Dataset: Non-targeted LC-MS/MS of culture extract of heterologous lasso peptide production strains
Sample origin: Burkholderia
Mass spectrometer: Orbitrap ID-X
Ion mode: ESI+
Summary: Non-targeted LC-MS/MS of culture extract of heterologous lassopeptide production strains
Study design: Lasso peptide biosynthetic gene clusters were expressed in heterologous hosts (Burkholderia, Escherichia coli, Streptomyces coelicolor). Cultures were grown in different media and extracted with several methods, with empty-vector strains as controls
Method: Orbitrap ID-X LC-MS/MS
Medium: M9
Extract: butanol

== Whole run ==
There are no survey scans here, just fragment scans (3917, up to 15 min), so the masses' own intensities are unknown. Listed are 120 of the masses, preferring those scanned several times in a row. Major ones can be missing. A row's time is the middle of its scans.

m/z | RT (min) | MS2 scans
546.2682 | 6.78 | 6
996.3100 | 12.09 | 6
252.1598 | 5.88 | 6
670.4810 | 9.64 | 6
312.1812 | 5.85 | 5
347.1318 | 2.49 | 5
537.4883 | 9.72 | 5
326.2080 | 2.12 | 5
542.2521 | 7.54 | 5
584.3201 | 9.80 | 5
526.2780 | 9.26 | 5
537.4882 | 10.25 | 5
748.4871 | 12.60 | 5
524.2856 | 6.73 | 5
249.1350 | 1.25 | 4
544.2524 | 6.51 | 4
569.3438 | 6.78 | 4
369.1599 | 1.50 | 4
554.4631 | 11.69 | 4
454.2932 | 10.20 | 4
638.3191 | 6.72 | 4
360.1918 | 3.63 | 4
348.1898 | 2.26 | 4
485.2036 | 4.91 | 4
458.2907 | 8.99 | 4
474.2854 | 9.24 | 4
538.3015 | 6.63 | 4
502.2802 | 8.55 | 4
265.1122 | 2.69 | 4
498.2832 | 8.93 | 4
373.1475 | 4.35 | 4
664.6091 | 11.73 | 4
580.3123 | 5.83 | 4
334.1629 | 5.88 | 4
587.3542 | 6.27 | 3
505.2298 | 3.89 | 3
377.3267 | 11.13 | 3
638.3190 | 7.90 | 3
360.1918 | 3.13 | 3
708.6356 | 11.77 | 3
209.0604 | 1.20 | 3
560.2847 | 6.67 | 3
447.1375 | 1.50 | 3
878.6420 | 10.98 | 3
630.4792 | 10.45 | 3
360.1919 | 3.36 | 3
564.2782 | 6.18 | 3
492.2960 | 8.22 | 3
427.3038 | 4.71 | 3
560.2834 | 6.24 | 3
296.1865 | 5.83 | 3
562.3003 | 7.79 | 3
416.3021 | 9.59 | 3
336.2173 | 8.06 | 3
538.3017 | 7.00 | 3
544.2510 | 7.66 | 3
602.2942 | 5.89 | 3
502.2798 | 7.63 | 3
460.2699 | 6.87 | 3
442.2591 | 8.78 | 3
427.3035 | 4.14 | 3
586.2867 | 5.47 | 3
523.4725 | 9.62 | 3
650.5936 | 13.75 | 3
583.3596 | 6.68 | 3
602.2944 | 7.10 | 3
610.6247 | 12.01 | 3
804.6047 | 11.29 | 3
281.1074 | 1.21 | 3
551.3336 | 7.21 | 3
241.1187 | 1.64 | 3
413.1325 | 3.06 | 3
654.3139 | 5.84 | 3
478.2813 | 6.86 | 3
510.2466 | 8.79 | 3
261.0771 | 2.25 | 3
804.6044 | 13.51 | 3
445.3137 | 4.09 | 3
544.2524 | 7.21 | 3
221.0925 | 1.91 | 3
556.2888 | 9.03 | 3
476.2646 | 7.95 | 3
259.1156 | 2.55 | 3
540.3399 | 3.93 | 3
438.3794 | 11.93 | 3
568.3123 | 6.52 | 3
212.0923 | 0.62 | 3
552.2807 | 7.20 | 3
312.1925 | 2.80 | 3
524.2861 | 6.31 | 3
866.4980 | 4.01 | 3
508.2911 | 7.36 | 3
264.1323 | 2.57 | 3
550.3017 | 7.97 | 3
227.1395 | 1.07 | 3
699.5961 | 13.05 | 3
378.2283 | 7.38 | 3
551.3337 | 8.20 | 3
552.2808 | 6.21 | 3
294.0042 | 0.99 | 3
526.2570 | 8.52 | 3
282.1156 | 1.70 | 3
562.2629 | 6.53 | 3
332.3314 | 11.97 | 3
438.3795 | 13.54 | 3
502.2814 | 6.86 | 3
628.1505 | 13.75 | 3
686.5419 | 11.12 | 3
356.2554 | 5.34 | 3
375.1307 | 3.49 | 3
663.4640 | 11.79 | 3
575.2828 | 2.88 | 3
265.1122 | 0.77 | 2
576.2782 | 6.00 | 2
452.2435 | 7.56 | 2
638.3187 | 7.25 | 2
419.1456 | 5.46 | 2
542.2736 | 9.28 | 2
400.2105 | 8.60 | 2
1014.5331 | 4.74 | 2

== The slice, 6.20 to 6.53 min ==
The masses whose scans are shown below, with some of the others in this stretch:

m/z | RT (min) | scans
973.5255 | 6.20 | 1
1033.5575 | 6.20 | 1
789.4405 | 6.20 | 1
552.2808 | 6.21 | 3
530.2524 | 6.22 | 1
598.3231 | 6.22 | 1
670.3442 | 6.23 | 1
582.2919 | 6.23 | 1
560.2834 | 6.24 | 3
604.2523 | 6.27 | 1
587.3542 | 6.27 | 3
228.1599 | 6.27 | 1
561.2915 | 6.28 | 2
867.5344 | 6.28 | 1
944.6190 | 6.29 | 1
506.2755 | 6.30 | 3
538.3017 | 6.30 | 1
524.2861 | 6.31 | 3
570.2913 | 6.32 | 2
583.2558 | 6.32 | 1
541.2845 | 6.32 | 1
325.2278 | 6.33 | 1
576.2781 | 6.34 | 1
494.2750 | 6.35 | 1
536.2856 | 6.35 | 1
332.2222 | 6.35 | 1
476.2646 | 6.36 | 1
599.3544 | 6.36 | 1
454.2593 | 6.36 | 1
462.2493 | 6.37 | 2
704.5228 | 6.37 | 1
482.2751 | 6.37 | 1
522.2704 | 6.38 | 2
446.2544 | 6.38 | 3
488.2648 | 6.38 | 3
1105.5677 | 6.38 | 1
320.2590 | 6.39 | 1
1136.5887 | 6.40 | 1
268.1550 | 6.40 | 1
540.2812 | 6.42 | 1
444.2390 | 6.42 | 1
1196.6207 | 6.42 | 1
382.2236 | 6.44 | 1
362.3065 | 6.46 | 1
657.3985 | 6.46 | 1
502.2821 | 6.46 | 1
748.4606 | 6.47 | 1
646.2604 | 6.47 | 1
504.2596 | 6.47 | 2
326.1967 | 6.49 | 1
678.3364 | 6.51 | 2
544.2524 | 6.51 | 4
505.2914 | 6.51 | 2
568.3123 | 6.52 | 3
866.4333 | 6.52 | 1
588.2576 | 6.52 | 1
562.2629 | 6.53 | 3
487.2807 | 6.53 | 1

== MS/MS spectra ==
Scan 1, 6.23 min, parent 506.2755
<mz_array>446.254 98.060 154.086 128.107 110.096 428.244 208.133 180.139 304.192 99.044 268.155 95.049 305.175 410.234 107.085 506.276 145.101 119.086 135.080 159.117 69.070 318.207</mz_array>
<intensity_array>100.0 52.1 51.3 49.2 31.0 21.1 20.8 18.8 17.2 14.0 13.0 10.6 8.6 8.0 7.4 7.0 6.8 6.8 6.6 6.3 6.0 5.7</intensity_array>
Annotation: Likely formula C27H39NO8 ([M+H]+, ion C27H40NO8+). Confidence 0.82.
Peak formulas, by exact mass:
m/z 69.070 C5H9+
m/z 95.049 C6H7O+
m/z 98.060 C5H8NO+
m/z 99.044 C5H7O2+
m/z 107.085 C8H11+
m/z 110.096 C7H12N+
m/z 119.086 C9H11+
m/z 128.107 C7H14NO+
m/z 135.080 C9H11O+
m/z 145.101 C11H13+
m/z 154.086 C8H12NO2+
m/z 159.117 C12H15+
m/z 180.139 C11H18NO+
m/z 208.133 C12H18NO2+
m/z 268.155 C14H22NO4+
m/z 304.192 C18H26NO3+
m/z 305.175 C18H25O4+
m/z 318.207 C19H28NO3+ (C8H12O5 lost)
m/z 410.234 C25H32NO4+
m/z 428.244 C25H34NO5+ (C2H6O3 lost)
m/z 446.254 C25H36NO6+ (C2H4O2 lost)
m/z 506.276 precursor

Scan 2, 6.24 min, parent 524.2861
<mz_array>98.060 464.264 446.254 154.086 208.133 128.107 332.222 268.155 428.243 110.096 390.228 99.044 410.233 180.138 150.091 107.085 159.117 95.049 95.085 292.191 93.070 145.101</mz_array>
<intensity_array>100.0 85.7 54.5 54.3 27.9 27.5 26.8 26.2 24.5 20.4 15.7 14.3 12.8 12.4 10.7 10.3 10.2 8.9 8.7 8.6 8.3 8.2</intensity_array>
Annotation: Likely formula C27H41NO9 ([M+H]+, ion C27H42NO9+). Confidence 0.89.
Peak formulas, by exact mass:
m/z 93.070 C7H9+
m/z 95.049 C6H7O+
m/z 95.085 C7H11+
m/z 98.060 C5H8NO+
m/z 99.044 C5H7O2+
m/z 107.085 C8H11+
m/z 110.096 C7H12N+
m/z 128.107 C7H14NO+
m/z 145.101 C11H13+
m/z 150.091 C9H12NO+
m/z 154.086 C8H12NO2+
m/z 159.117 C12H15+
m/z 180.138 C11H18NO+
m/z 208.133 C12H18NO2+
m/z 268.155 C14H22NO4+
m/z 292.191 C17H26NO3+
m/z 332.222 C20H30NO3+ (C7H12O6 lost)
m/z 390.228 C22H32NO5+ (C5H10O4 lost)
m/z 410.233 C25H32NO4+
m/z 428.243 C25H34NO5+
m/z 446.254 C25H36NO6+ (C2H6O3 lost)
m/z 464.264 C25H38NO7+ (C2H4O2 lost)
Chance of each structure:
CC(=O)OC(C)C=CC(=O)NC1CC(C)C(CC=C(C)C=CC2OC(C)(O)C(O)C3(CO3)C2O)OC1C as [M+H]+, p=18%
CC(=O)OC(C)C=CC(=O)NC1CC(C)C(CC=C(C)C=CC2OC(C)(O)C(O)C(O)(CO)C2O)OC1C as [M+H-H2O]+, p=9%
something else, p=73%

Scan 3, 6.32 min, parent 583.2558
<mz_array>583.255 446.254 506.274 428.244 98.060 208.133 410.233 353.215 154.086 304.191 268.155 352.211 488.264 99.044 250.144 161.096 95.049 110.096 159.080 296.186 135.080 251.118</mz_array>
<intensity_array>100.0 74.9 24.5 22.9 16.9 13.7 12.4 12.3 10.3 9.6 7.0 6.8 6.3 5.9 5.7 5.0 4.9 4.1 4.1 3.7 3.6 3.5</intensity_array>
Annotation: Small ions: 110.096 C7H12N+, 95.049 C6H7O+.

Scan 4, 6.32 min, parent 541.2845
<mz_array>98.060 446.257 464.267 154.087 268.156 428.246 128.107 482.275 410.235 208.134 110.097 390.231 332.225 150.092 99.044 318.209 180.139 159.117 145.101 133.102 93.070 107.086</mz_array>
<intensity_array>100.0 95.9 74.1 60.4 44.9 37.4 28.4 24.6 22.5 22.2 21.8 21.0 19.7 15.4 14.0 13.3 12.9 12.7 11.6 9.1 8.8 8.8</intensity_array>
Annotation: Small ions: 159.117 C12H15+, 154.087 C8H12NO2+, 150.092 C9H12NO+, 145.101 C11H13+, 133.102 C10H13+, 128.107 C7H14NO+, 110.097 C7H12N+, 107.086 C8H11+, 99.044 C5H7O2+, 98.060 C5H8NO+, 93.070 C7H9+.

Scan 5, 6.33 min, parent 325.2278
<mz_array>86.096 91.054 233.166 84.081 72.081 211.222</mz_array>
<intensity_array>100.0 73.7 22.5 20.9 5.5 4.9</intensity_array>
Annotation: C21H29N2O, seen as [M]+; assigned to Denatonium, CC[N+](CC)(CC(=O)Nc1c(C)cccc1C)Cc1ccccc1. Confidence 0.90. Likely class: Carboxylic acids and derivatives.
Peak formulas, by exact mass:
m/z 72.081 C4H10N+
m/z 84.081 C5H10N+
m/z 86.096 C5H12N+
m/z 91.054 C7H7+ benzyl/tropylium
Chance of each structure for C21H29N2O [M]+:
Denatonium, CC[N+](CC)(CC(=O)Nc1c(C)cccc1C)Cc1ccccc1, p=90%
something else, p=10%

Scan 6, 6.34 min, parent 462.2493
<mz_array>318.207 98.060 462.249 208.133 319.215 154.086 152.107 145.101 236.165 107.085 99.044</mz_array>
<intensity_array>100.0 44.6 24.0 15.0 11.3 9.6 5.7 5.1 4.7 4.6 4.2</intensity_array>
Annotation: Ion formula C25H36NO7+; adduct and structure open. Confidence 0.99.
Peak formulas, by exact mass:
m/z 98.060 C5H8NO+
m/z 99.044 C5H7O2+
m/z 107.085 C8H11+
m/z 145.101 C11H13+
m/z 152.107 C9H14NO+
m/z 154.086 C8H12NO2+
m/z 208.133 C12H18NO2+
m/z 236.165 C14H22NO2+
m/z 318.207 C19H28NO3+ (C6H8O4 lost)
m/z 319.215 C19H29NO3+•
m/z 462.249 precursor

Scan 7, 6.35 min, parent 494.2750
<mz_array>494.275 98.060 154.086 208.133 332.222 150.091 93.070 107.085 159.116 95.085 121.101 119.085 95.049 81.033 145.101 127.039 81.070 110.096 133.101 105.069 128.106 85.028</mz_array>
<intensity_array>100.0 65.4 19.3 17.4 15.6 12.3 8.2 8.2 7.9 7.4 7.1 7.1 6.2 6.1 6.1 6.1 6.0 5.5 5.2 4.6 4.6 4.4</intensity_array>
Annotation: Ion formula C26H40NO8+; adduct and structure open. Confidence 0.95.
Peak formulas, by exact mass:
m/z 81.033 C5H5O+
m/z 81.070 C6H9+
m/z 85.028 C4H5O2+
m/z 93.070 C7H9+
m/z 95.049 C6H7O+
m/z 95.085 C7H11+
m/z 98.060 C5H8NO+
m/z 105.069 C8H9+
m/z 107.085 C8H11+
m/z 110.096 C7H12N+
m/z 119.085 C9H11+
m/z 121.101 C9H13+
m/z 127.039 C6H7O3+
m/z 128.106 C7H14NO+
m/z 133.101 C10H13+
m/z 145.101 C11H13+
m/z 150.091 C9H12NO+
m/z 154.086 C8H12NO2+
m/z 159.116 C12H15+
m/z 208.133 C12H18NO2+
m/z 332.222 C20H30NO3+ (C6H10O5 lost)
m/z 494.275 precursor

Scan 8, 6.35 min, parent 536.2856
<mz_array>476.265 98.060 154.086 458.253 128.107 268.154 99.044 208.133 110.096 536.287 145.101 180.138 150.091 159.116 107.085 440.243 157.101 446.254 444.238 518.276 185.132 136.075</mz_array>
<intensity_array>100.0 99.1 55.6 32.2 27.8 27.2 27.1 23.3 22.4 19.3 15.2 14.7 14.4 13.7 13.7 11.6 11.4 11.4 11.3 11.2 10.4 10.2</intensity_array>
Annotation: Tentatively Thailanstatin A, CC(=O)OC(C)C=CC(=O)NC1CC(C)C(CC=C(C)C=CC2OC(CC(=O)O)CC3(CO3)C2O)OC1C or a related isomer (C28H41NO9, [M+H]+). Confidence 0.51.
Peak formulas, by exact mass:
m/z 98.060 C5H8NO+
m/z 99.044 C5H7O2+
m/z 107.085 C8H11+
m/z 110.096 C7H12N+
m/z 128.107 C7H14NO+
m/z 136.075 C8H10NO+
m/z 145.101 C11H13+
m/z 150.091 C9H12NO+
m/z 154.086 C8H12NO2+
m/z 157.101 C12H13+
m/z 159.116 C12H15+
m/z 180.138 C11H18NO+
m/z 185.132 C14H17+
m/z 208.133 C12H18NO2+
m/z 268.154 C14H22NO4+
m/z 440.243 C26H34NO5+
m/z 444.238 C25H34NO6+ (C3H8O3 lost)
m/z 446.254 C25H36NO6+ (C3H6O3 lost)
m/z 458.253 C26H36NO6+ (C2H6O3 lost)
m/z 476.265 C26H38NO7+ (C2H4O2 lost)
m/z 518.276 C28H40NO8+ (H2O lost)
m/z 536.287 precursor
Chance of each structure for C28H41NO9 [M+H]+:
Thailanstatin A, CC(=O)OC(C)C=CC(=O)NC1CC(C)C(CC=C(C)C=CC2OC(CC(=O)O)CC3(CO3)C2O)OC1C, p=34%
something else, p=66%

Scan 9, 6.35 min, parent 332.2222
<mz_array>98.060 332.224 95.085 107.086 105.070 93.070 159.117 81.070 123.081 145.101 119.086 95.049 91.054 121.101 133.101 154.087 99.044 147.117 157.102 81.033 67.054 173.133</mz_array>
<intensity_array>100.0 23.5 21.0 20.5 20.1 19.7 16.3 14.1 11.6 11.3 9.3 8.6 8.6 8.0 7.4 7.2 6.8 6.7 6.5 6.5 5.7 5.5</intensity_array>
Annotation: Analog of 21-hydroxyprogesterone64-85-7 (CC12CCC(=O)C=C1CCC1C2CCC2(C)C(C(=O)CO)CCC12); mass difference +0.9952, +N -CH. Likely C20H29NO3, observed as [M+H]+. Treat the relationship as a lead only.
Peak formulas, by exact mass:
m/z 67.054 C5H7+
m/z 81.070 C6H9+
m/z 91.054 C7H7+
m/z 93.070 C7H9+
m/z 95.049 C6H7O+
m/z 95.085 C7H11+
m/z 98.060 C5H8NO+
m/z 105.070 C8H9+
m/z 107.086 C8H11+
m/z 119.086 C9H11+
m/z 121.101 C9H13+
m/z 123.081 C8H11O+
m/z 133.101 C10H13+ (C10H17NO3 lost)
m/z 145.101 C11H13+ (C9H17NO3 lost)
m/z 147.117 C11H15+ (C9H15NO3 lost)
m/z 157.102 C12H13+ (C8H17NO3 lost)
m/z 159.117 C12H15+ (C8H15NO3 lost)
m/z 173.133 C13H17+ (C7H13NO3 lost)
m/z 332.224 precursor

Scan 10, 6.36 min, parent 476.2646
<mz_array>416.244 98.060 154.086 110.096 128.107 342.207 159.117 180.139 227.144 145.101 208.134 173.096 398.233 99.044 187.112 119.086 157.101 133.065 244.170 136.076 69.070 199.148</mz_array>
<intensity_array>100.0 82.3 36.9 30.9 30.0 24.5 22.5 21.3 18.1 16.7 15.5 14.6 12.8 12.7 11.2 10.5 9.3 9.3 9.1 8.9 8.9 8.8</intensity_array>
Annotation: Likely formula C26H37NO7 ([M+H]+, ion C26H38NO7+). Confidence 0.84.
Peak formulas, by exact mass:
m/z 69.070 C5H9+
m/z 98.060 C5H8NO+
m/z 99.044 C5H7O2+
m/z 110.096 C7H12N+
m/z 119.086 C9H11+
m/z 128.107 C7H14NO+
m/z 133.065 C9H9O+
m/z 136.076 C8H10NO+
m/z 145.101 C11H13+
m/z 154.086 C8H12NO2+
m/z 157.101 C12H13+
m/z 159.117 C12H15+
m/z 173.096 C12H13O+
m/z 180.139 C11H18NO+
m/z 187.112 C13H15O+
m/z 199.148 C15H19+
m/z 208.134 C12H18NO2+
m/z 227.144 C16H19O+
m/z 244.170 C16H22NO+
m/z 342.207 C21H28NO3+ (C5H10O4 lost)
m/z 398.233 C24H32NO4+ (C2H6O3 lost)
m/z 416.244 C24H34NO5+ (C2H4O2 lost)

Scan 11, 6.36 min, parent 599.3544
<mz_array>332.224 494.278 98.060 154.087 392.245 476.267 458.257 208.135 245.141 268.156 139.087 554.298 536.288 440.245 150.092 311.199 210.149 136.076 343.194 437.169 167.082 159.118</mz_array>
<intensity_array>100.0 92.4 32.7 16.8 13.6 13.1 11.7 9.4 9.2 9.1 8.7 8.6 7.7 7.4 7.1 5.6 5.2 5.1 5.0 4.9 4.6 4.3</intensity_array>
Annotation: Small ions: 154.087 C8H12NO2+, 150.092 C9H12NO+, 139.087 C7H11N2O+, 136.076 C8H10NO+, 98.060 C5H8NO+.

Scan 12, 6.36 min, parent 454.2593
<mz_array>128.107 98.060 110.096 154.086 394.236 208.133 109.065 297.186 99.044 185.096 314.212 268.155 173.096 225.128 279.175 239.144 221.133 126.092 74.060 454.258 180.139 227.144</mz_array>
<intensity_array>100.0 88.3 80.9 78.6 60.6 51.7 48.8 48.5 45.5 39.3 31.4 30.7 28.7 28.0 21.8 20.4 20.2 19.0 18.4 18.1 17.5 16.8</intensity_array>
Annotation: Tentatively C=C1CC2(CO2)C(O)C(C=CC(C)=CCC2OC(C)C(NC(=O)C=CC(C)OC(C)=O)CC2C)O1 or a related isomer (C27H39NO7, [M+H-2H2O]+). Confidence 0.51.
Peak formulas, by exact mass:
m/z 74.060 C3H8NO+
m/z 98.060 C5H8NO+
m/z 99.044 C5H7O2+
m/z 109.065 C7H9O+
m/z 110.096 C7H12N+
m/z 126.092 C7H12NO+
m/z 128.107 C7H14NO+
m/z 154.086 C8H12NO2+
m/z 173.096 C12H13O+
m/z 180.139 C11H18NO+
m/z 185.096 C13H13O+
m/z 208.133 C12H18NO2+
m/z 221.133 C17H17+
m/z 225.128 C16H17O+
m/z 227.144 C16H19O+
m/z 239.144 C17H19O+
m/z 268.155 C14H22NO4+ (C13H14O lost)
m/z 279.175 C20H23O+ (C7H13NO4 lost)
m/z 297.186 C20H25O2+ (C7H11NO3 lost)
m/z 314.212 C20H28NO2+ (C7H8O3 lost)
m/z 394.236 C25H32NO3+ (C2H4O2 lost)
m/z 454.258 precursor
Chance of each structure for C27H39NO7 [M+H-2H2O]+:
C=C1CC2(CO2)C(O)C(C=CC(C)=CCC2OC(C)C(NC(=O)C=CC(C)OC(C)=O)CC2C)O1, p=32%
something else, p=68%

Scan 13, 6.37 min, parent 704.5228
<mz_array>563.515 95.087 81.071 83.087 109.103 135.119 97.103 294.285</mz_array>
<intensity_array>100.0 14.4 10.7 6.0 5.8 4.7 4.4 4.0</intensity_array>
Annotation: Ion formula C38H75NO8P+; adduct and structure open. Confidence 0.91.
Peak formulas, by exact mass:
m/z 563.515 C33H72O4P+ (C5H3NO4 lost)

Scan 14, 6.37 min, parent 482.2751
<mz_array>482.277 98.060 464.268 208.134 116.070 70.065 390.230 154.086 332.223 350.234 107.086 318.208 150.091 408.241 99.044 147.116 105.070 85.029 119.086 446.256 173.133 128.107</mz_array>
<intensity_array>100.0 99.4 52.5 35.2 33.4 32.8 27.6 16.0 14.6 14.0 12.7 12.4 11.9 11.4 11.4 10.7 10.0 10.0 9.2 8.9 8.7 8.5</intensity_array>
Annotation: Small ions: 173.133 C13H17+, 154.086 C8H12NO2+, 147.116 C11H15+, 128.107 C7H14NO+, 119.086 C9H11+, 116.070 C5H10NO2+, 107.086 C8H11+, 105.070 C8H9+, 99.044 C5H7O2+, 98.060 C5H8NO+, 85.029 C4H5O2+, 70.065 C4H8N+. Often a marker: 70.065 (proline immonium); isomers are possible.

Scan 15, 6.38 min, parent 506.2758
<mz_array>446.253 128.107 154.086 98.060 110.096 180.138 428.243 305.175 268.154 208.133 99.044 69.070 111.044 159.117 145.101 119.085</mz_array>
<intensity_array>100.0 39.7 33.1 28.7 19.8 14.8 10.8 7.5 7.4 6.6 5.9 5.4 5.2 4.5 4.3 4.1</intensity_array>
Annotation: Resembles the [M+H-H2O]+ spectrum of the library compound (CC(=O)OC(C)C=CC(=O)NC1CC(C)C(CC=C(C)C=CC2OC(C)(O)CC3(CO3)C2O)OC1C, m/z 490.2799); the precursor differs by +O. Ion formula C27H40NO8+. Treat the relationship as a lead only.
Peak formulas, by exact mass:
m/z 69.070 C5H9+
m/z 98.060 C5H8NO+
m/z 99.044 C5H7O2+
m/z 110.096 C7H12N+
m/z 111.044 C6H7O2+
m/z 119.085 C9H11+
m/z 128.107 C7H14NO+
m/z 145.101 C11H13+
m/z 154.086 C8H12NO2+
m/z 180.138 C11H18NO+
m/z 208.133 C12H18NO2+
m/z 268.154 C14H22NO4+
m/z 428.243 C25H34NO5+ (C2H6O3 lost)
m/z 446.253 C25H36NO6+ (C2H4O2 lost)

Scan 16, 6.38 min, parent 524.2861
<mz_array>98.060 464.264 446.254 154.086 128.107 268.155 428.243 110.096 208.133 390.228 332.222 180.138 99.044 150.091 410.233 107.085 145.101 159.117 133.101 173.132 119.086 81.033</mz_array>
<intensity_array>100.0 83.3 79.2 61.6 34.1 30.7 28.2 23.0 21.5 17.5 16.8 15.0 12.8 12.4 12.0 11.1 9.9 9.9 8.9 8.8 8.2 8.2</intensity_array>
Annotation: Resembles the [M+H-H2O]+ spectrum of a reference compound (CC(=O)OC(C)C=CC(=O)NC1CC(C)C(CC=C(C)C=CC2OC(C)(O)CC3(CO3)C2O)OC1C, m/z 490.2799); the precursor differs by +H2O2. That gives C27H42NO9+. The formula is firmer than the structure.
Peak formulas, by exact mass:
m/z 81.033 C5H5O+
m/z 98.060 C5H8NO+
m/z 99.044 C5H7O2+
m/z 107.085 C8H11+
m/z 110.096 C7H12N+
m/z 119.086 C9H11+
m/z 128.107 C7H14NO+
m/z 133.101 C10H13+
m/z 145.101 C11H13+
m/z 154.086 C8H12NO2+
m/z 180.138 C11H18NO+
m/z 208.133 C12H18NO2+
m/z 268.155 C14H22NO4+
m/z 332.222 C20H30NO3+ (C7H12O6 lost)
m/z 428.243 C25H34NO5+
m/z 446.254 C25H36NO6+ (C2H6O3 lost)
m/z 464.264 C25H38NO7+ (C2H4O2 lost)

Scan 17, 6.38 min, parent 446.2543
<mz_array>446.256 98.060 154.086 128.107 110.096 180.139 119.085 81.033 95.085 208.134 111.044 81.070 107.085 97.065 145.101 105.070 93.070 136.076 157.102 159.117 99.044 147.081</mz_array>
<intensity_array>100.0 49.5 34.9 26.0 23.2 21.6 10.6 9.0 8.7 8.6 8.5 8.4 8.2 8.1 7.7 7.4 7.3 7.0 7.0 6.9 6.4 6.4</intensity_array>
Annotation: Ion formula C25H36NO6+; adduct and structure open. Confidence 1.00.
Peak formulas, by exact mass:
m/z 81.033 C5H5O+
m/z 81.070 C6H9+
m/z 93.070 C7H9+
m/z 95.085 C7H11+
m/z 97.065 C6H9O+
m/z 98.060 C5H8NO+
m/z 99.044 C5H7O2+
m/z 105.070 C8H9+
m/z 107.085 C8H11+
m/z 110.096 C7H12N+
m/z 111.044 C6H7O2+
m/z 119.085 C9H11+
m/z 128.107 C7H14NO+
m/z 136.076 C8H10NO+
m/z 145.101 C11H13+
m/z 147.081 C10H11O+
m/z 154.086 C8H12NO2+
m/z 157.102 C12H13+
m/z 159.117 C12H15+
m/z 180.139 C11H18NO+
m/z 446.256 precursor

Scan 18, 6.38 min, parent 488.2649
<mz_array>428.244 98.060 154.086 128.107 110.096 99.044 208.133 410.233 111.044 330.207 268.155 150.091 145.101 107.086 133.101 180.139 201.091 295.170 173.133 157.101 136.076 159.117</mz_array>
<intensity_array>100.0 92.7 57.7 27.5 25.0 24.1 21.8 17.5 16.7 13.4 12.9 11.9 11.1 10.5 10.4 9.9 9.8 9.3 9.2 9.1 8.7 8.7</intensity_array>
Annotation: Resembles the [M+H-2H2O]+ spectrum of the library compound (CC(=O)OC(C)C=CC(=O)NC1CC(C)C(CC=C(C)C=CC2OC(C)(O)CC3(CO3)C2O)OC1C, m/z 472.2694); the precursor differs by +O. Ion formula C27H38NO7+. Most simply an extra oxygen (hydroxylated or oxidized form), position undetermined. Treat the relationship as a lead only.
Peak formulas, by exact mass:
m/z 98.060 C5H8NO+
m/z 99.044 C5H7O2+
m/z 110.096 C7H12N+
m/z 111.044 C6H7O2+
m/z 128.107 C7H14NO+
m/z 145.101 C11H13+
m/z 154.086 C8H12NO2+
m/z 157.101 C12H13+
m/z 180.139 C11H18NO+
m/z 201.091 C13H13O2+
m/z 208.133 C12H18NO2+
m/z 268.155 C14H22NO4+
m/z 295.170 C20H23O2+ (C7H15NO5 lost)
m/z 330.207 C20H28NO3+ (C7H10O4 lost)
m/z 410.233 C25H32NO4+ (C2H6O3 lost)
m/z 428.244 C25H34NO5+ (C2H4O2 lost)

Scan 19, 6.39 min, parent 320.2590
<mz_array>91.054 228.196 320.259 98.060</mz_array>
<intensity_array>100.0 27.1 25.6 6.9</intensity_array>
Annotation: Likely formula C20H34NO2 ([M]+, ion C20H34NO2+). Confidence 0.85. Likely class: Benzene and substituted derivatives.
Peak formulas, by exact mass:
m/z 91.054 C7H7+
m/z 98.060 C5H8NO+
m/z 228.196 C13H26NO2+ (C7H8 lost)
m/z 320.259 precursor
Chance of each structure for C20H34NO2 [M]+:
C[N+](C)(CCCCCCCCCCC(=O)O)Cc1ccccc1 (in silico), p=16%
something else, p=84%

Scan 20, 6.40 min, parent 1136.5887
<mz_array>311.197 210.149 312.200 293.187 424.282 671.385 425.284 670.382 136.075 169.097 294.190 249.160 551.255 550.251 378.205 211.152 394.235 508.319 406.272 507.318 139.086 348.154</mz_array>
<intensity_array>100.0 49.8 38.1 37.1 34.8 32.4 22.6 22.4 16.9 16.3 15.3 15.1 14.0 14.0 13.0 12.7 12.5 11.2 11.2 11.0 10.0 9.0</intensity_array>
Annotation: Tentative composition C54H90NO24+.

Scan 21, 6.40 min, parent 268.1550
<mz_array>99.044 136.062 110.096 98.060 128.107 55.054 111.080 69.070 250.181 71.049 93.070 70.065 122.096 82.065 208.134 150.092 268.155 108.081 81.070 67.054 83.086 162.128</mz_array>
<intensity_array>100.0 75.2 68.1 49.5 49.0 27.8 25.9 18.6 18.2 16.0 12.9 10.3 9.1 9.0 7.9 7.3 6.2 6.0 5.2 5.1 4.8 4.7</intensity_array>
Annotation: Ion formula C14H22NO4+; adduct and structure open. Confidence 0.98.
Peak formulas, by exact mass:
m/z 55.054 C4H7+
m/z 67.054 C5H7+
m/z 69.070 C5H9+ (C9H13NO4 lost)
m/z 70.065 C4H8N+ (C10H14O4 lost)
m/z 71.049 C4H7O+ (C10H15NO3 lost)
m/z 81.070 C6H9+ (C8H13NO4 lost)
m/z 82.065 C5H8N+ (C9H14O4 lost)
m/z 83.086 C6H11+ (C8H11NO4 lost)
m/z 93.070 C7H9+ (C7H13NO4 lost)
m/z 98.060 C5H8NO+ (C9H14O3 lost)
m/z 99.044 C5H7O2+ (C9H15NO2 lost)
m/z 108.081 C7H10N+ (C7H12O4 lost)
m/z 110.096 C7H12N+ (C7H10O4 lost)
m/z 111.080 C7H11O+ (C7H11NO3 lost)
m/z 122.096 C8H12N+ (C6H10O4 lost)
m/z 128.107 C7H14NO+ (C7H8O3 lost)
m/z 150.092 C9H12NO+ (C5H10O3 lost)
m/z 162.128 C11H16N+ (C3H6O4 lost)
m/z 208.134 C12H18NO2+ (C2H4O2 lost)
m/z 268.155 precursor

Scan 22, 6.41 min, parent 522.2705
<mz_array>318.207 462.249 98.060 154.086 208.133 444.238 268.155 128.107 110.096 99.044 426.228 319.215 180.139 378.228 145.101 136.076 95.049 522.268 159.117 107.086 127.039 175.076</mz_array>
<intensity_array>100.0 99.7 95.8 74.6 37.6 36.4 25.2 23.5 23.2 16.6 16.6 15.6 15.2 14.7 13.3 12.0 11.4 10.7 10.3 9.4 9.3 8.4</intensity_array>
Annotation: Likely formula C27H39NO9 ([M+H]+, ion C27H40NO9+). Confidence 0.81.
Peak formulas, by exact mass:
m/z 95.049 C6H7O+
m/z 98.060 C5H8NO+
m/z 99.044 C5H7O2+
m/z 107.086 C8H11+
m/z 110.096 C7H12N+
m/z 127.039 C6H7O3+
m/z 128.107 C7H14NO+
m/z 136.076 C8H10NO+
m/z 145.101 C11H13+
m/z 154.086 C8H12NO2+
m/z 159.117 C12H15+
m/z 175.076 C11H11O2+
m/z 180.139 C11H18NO+
m/z 208.133 C12H18NO2+
m/z 268.155 C14H22NO4+
m/z 318.207 C19H28NO3+
m/z 319.215 C19H29NO3+•
m/z 378.228 C21H32NO5+ (C6H8O4 lost)
m/z 426.228 C25H32NO5+
m/z 444.238 C25H34NO6+ (C2H6O3 lost)
m/z 462.249 C25H36NO7+ (C2H4O2 lost)
m/z 522.268 precursor

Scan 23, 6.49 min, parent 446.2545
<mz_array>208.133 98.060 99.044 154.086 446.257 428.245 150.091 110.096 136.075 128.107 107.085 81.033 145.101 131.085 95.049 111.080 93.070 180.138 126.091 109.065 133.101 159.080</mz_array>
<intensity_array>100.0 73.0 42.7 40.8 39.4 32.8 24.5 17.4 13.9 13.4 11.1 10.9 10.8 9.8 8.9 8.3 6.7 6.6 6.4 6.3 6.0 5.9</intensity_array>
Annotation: Ion formula C25H36NO6+; adduct and structure open. Confidence 1.00.
Peak formulas, by exact mass:
m/z 81.033 C5H5O+
m/z 93.070 C7H9+
m/z 95.049 C6H7O+
m/z 98.060 C5H8NO+
m/z 99.044 C5H7O2+
m/z 107.085 C8H11+
m/z 109.065 C7H9O+
m/z 110.096 C7H12N+
m/z 111.080 C7H11O+
m/z 126.091 C7H12NO+
m/z 128.107 C7H14NO+
m/z 131.085 C10H11+
m/z 133.101 C10H13+
m/z 136.075 C8H10NO+
m/z 145.101 C11H13+
m/z 150.091 C9H12NO+
m/z 154.086 C8H12NO2+
m/z 159.080 C11H11O+
m/z 180.138 C11H18NO+
m/z 208.133 C12H18NO2+
m/z 428.245 C25H34NO5+ (H2O lost)
m/z 446.257 precursor

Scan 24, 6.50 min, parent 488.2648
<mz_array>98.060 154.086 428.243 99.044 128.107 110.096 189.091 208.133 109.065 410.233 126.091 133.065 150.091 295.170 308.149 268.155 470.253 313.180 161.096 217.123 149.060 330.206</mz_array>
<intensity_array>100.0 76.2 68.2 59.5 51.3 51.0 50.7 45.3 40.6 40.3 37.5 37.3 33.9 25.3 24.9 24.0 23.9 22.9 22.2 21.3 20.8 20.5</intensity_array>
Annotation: Ion formula C27H38NO7+; adduct and structure open. Confidence 1.00.
Peak formulas, by exact mass:
m/z 98.060 C5H8NO+
m/z 99.044 C5H7O2+
m/z 109.065 C7H9O+
m/z 110.096 C7H12N+
m/z 126.091 C7H12NO+
m/z 128.107 C7H14NO+
m/z 133.065 C9H9O+
m/z 149.060 C9H9O2+
m/z 150.091 C9H12NO+
m/z 154.086 C8H12NO2+
m/z 161.096 C11H13O+
m/z 189.091 C12H13O2+
m/z 208.133 C12H18NO2+
m/z 217.123 C14H17O2+
m/z 268.155 C14H22NO4+
m/z 295.170 C20H23O2+ (C7H15NO5 lost)
m/z 308.149 C16H22NO5+ (C11H16O2 lost)
m/z 313.180 C20H25O3+ (C7H13NO4 lost)
m/z 330.206 C20H28NO3+ (C7H10O4 lost)
m/z 410.233 C25H32NO4+ (C2H6O3 lost)
m/z 428.243 C25H34NO5+ (C2H4O2 lost)
m/z 470.253 C27H36NO6+ (H2O lost)

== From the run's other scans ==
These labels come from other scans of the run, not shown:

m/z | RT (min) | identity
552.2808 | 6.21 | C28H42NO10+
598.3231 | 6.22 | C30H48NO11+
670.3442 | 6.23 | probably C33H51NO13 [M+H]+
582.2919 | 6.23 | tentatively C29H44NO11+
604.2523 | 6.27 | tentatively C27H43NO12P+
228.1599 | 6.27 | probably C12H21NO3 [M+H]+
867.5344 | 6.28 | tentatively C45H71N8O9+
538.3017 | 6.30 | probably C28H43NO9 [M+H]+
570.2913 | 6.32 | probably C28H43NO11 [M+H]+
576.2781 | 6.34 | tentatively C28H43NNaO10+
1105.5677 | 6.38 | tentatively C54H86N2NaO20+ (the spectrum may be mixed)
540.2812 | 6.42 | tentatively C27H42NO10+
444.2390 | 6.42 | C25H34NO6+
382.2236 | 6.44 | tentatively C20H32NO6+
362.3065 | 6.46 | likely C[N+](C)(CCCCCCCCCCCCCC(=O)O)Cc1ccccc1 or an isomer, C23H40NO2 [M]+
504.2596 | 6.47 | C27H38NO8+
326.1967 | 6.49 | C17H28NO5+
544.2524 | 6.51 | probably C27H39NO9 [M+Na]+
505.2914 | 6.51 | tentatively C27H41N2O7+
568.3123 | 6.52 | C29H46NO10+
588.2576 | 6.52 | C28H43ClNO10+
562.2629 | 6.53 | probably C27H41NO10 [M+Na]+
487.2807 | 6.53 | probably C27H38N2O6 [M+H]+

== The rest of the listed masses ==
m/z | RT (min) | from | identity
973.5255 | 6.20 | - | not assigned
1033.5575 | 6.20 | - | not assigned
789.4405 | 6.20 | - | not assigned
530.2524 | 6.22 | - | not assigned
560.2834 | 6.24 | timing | probably [M+Na]+ of the molecule that gives 538.3017 (C28H43NO9)
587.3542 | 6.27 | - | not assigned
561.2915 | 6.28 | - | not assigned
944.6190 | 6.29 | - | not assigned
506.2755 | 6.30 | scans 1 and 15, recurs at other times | probably C27H39NO8 [M+H]+ (perhaps background, or a peak's tail)
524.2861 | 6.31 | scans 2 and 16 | probably C27H41NO9 [M+H]+
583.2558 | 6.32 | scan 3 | not assigned
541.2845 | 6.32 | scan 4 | not assigned
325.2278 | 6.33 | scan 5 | Denatonium, C21H29N2O [M]+, usually a lab contaminant
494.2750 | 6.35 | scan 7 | C26H40NO8+
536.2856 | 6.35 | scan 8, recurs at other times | tentatively Thailanstatin A or an isomer, C28H41NO9 [M+H]+ (perhaps background, or a peak's tail)
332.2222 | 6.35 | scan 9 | probably C20H29NO3 [M+H]+
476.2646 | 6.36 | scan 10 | probably C26H37NO7 [M+H]+
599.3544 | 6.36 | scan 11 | not assigned
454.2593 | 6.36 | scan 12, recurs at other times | tentatively C=C1CC2(CO2)C(O)C(C=CC(C)=CCC2OC(C)C(NC(=O)C=CC(C)OC(C)=O)CC2C)O1 or an isomer, C27H39NO7 [M+H-2H2O]+ (perhaps background, or a peak's tail)
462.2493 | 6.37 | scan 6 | C25H36NO7+
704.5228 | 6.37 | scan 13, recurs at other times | C38H75NO8P+ (perhaps background, or a peak's tail)
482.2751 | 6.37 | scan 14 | not assigned
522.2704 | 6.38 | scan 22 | probably C27H39NO9 [M+H]+
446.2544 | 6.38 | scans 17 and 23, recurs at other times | C25H36NO6+ (perhaps background, or a peak's tail)
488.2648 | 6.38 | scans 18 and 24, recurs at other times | C27H38NO7+ (perhaps background, or a peak's tail)
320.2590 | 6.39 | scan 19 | probably C20H34NO2 [M]+
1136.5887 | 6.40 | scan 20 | tentatively C54H90NO24+
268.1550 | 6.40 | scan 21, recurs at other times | C14H22NO4+ (perhaps background, or a peak's tail)
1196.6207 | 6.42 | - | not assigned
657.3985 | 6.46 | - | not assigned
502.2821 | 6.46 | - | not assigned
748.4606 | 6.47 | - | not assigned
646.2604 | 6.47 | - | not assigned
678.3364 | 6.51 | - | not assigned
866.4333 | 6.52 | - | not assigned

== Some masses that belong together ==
- At 6.30 min, 2 masses probably come from one molecule, C28H43NO9: 538.3017 [M+H]+ and 560.2834 [M+Na]+.